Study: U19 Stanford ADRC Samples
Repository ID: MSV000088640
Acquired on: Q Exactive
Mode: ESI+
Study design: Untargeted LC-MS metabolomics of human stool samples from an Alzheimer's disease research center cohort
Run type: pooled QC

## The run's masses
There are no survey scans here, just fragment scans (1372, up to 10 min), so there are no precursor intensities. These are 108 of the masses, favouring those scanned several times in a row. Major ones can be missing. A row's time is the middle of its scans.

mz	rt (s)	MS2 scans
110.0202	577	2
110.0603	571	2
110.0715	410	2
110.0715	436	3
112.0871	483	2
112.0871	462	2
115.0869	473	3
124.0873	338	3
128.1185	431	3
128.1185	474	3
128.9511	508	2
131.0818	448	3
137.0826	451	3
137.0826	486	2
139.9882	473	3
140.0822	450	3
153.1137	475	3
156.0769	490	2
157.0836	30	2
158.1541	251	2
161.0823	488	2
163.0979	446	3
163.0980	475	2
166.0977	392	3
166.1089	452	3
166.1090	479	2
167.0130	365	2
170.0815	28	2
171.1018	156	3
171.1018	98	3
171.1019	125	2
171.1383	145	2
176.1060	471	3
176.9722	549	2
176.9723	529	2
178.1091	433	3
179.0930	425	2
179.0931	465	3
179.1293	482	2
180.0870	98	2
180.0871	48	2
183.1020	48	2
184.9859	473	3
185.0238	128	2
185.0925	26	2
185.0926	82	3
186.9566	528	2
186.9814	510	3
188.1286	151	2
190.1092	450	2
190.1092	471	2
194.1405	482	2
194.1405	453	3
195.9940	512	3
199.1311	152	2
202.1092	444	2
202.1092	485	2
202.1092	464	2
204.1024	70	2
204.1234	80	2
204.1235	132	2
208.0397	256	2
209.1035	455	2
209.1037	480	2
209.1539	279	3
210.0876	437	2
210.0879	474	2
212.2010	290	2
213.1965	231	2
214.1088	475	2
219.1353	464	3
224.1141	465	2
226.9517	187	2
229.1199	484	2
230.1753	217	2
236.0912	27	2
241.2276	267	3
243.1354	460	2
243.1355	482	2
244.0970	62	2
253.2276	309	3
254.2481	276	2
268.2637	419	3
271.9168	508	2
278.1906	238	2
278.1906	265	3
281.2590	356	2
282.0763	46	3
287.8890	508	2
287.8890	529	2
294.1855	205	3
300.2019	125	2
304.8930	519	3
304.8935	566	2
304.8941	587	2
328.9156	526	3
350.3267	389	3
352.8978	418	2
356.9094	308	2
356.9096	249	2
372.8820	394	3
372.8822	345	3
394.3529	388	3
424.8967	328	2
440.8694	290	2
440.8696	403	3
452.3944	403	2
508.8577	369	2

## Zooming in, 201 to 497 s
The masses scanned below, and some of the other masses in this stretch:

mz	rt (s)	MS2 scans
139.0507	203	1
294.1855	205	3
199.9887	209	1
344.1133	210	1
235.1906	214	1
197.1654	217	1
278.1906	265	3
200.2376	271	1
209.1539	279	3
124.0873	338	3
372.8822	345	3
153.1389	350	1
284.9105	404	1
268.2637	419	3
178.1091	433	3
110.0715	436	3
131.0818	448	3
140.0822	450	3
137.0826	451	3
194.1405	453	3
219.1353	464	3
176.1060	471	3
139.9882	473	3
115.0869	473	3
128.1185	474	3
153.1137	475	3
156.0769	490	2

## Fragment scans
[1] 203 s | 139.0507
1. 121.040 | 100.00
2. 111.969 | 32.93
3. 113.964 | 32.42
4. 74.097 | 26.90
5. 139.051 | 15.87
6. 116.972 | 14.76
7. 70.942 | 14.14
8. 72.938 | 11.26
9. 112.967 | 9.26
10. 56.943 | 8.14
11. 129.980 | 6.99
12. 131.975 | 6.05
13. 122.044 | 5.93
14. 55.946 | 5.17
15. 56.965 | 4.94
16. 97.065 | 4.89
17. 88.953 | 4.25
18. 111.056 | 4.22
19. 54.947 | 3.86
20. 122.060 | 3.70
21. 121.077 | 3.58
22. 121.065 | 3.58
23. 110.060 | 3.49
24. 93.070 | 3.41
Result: Likely formula C6H6N2O2 ([M+H]+, ion C6H7N2O2+). Some main peaks are unassigned, so the spectrum may be mixed.

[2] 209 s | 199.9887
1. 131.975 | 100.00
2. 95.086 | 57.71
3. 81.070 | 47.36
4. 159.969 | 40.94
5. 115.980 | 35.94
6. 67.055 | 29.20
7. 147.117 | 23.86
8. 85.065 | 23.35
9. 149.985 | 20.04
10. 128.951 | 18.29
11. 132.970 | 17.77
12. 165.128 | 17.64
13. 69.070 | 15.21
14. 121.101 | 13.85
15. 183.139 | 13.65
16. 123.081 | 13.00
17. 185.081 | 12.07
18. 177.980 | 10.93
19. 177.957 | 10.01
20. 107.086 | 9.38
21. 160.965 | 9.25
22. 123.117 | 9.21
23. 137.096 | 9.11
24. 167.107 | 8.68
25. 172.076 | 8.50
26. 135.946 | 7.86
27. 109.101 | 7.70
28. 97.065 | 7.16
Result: Reads as inorganic or metal-containing ion.

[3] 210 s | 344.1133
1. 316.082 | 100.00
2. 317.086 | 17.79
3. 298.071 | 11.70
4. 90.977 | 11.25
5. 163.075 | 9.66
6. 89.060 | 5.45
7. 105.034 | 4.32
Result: Likely formula C18H17NO6 ([M+H]+, ion C18H18NO6+).
Annotated peaks: 316.082 = C16H14NO6+ (loss of C2H4); 298.071 = C16H12NO5+ (loss of C2H6O); 163.075 = C10H11O2+ (loss of C8H7NO4); 105.034 = C7H5O+; 89.060 = C4H9O2+

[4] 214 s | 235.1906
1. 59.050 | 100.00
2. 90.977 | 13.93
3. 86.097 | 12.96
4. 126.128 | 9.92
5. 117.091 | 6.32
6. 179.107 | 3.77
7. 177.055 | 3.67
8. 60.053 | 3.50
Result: Small ions: 126.128 C8H16N+, 117.091 C6H13O2+, 86.097 C5H12N+, 59.050 C3H7O+.

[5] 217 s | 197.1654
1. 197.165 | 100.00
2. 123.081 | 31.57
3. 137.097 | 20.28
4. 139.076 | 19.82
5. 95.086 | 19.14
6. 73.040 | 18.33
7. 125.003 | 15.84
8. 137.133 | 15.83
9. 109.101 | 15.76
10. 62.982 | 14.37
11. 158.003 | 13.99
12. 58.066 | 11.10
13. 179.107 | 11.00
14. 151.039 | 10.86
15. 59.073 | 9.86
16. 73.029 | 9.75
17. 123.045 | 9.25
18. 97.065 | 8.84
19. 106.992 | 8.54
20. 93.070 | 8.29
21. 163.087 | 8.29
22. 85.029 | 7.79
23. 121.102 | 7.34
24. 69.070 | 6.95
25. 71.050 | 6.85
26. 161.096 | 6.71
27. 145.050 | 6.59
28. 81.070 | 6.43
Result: Tentative composition C11H21N2O+. The call may need more than this one scan.
Possible structures for C11H20N2O [M+H]+ (probability): (1,7,7-trimethyl-2-bicyclo[2.2.1]heptanyl)urea, CC1(C)C2CCC1(C)C(NC(N)=O)C2 0.11; (1,3,3-trimethyl-2-bicyclo[2.2.1]heptanyl)urea, CC12CCC(C1)C(C)(C)C2NC(N)=O 0.10; other 0.79
Annotated peaks: 197.165 = C11H21N2O+ precursor; 137.133 = C10H17+ (loss of CH4N2O); 137.097 = C9H13O+ (loss of C2H8N2); 123.081 = C8H11O+ (loss of C3H10N2); 121.102 = C9H13+ (loss of C2H8N2O); 109.101 = C8H13+ (loss of C3H8N2O); 97.065 = C6H9O+ (loss of C5H12N2); 95.086 = C7H11+ (loss of C4H10N2O); 93.070 = C7H9+ (loss of C4H12N2O); 81.070 = C6H9+ (loss of C5H12N2O); 73.040 = C2H5N2O+ (loss of C9H16); 71.050 = C4H7O+ (loss of C7H14N2); 69.070 = C5H9+ (loss of C6H12N2O); 58.066 = C3H8N+ (loss of C8H13NO)

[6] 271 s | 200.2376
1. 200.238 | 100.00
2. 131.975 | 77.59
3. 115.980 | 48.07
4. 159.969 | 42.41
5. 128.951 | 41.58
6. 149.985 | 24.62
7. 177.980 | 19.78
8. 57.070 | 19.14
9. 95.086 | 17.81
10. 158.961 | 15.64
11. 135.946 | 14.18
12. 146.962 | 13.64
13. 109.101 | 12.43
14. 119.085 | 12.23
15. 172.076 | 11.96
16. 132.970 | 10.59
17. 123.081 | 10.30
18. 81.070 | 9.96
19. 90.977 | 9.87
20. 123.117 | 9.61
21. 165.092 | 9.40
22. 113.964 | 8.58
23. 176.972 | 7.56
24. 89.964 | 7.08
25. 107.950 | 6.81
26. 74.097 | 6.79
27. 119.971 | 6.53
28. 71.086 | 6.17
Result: Tentative composition C13H30N+. The call may need more than this one scan. Some main peaks are unassigned, so the spectrum may be mixed.

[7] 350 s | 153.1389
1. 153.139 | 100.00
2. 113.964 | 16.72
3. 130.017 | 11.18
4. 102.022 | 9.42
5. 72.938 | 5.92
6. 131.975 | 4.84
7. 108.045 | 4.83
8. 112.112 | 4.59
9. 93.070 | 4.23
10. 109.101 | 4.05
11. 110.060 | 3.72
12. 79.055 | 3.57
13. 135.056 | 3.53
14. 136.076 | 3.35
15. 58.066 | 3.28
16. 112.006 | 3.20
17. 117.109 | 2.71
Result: Ion formula C9H17N2+; adduct and structure open. This ion alone may not settle the call.

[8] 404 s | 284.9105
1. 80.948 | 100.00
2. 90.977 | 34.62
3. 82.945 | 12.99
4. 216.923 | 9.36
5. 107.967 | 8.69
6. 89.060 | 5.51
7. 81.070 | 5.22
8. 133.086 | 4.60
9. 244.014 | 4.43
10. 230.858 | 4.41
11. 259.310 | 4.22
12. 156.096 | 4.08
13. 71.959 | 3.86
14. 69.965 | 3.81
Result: Reads as inorganic or metal-containing ion.

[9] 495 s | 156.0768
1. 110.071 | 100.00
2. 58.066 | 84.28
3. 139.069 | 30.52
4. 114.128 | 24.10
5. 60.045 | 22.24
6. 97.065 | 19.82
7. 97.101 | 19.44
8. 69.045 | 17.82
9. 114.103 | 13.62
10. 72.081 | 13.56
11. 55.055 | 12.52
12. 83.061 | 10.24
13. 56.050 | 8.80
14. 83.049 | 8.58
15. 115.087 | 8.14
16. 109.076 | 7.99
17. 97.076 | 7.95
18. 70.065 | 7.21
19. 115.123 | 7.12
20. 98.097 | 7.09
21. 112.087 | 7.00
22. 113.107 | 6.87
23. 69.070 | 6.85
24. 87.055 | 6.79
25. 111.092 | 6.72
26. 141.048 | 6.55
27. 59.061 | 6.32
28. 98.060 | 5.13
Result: Losses from the precursor: CH2O2 to 110.071. Small ions: 112.087 C5H10N3+, 110.071 C5H8N3+, 109.076 C6H9N2+, 98.060 C5H8NO+, 97.076 C5H9N2+, 97.065 C6H9O+, 87.055 C3H7N2O+, 83.061 C4H7N2+, 83.049 C5H7O+, 72.081 C4H10N+, 70.065 C4H8N+, 69.045 C3H5N2+, 60.045 C2H6NO+, 59.061 C2H7N2+, 58.066 C3H8N+, 56.050 C3H6N+, 55.055 C4H7+. Possible markers: 110.071 (histidine immonium).

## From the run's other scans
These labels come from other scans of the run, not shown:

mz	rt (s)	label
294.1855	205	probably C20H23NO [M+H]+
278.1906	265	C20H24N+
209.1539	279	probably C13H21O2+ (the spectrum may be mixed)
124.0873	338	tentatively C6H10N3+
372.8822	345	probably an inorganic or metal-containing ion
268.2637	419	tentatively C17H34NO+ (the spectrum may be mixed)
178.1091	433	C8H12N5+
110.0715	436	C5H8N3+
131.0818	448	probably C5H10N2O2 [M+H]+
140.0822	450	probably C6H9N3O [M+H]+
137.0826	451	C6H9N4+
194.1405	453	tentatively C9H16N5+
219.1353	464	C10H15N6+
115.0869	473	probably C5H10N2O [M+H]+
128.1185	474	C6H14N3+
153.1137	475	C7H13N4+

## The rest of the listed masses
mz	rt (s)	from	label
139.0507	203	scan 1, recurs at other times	probably C6H6N2O2 [M+H]+ (the spectrum may be mixed) (perhaps background, or a peak's tail)
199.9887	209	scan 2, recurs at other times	probably an inorganic or metal-containing ion (perhaps background, or a peak's tail)
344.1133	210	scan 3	probably C18H17NO6 [M+H]+
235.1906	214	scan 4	unlabelled
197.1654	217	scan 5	tentatively C11H21N2O+
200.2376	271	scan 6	tentatively C13H30N+ (the spectrum may be mixed)
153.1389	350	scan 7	probably C9H17N2+
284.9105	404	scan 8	probably an inorganic or metal-containing ion
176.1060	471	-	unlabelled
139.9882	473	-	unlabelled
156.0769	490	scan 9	unlabelled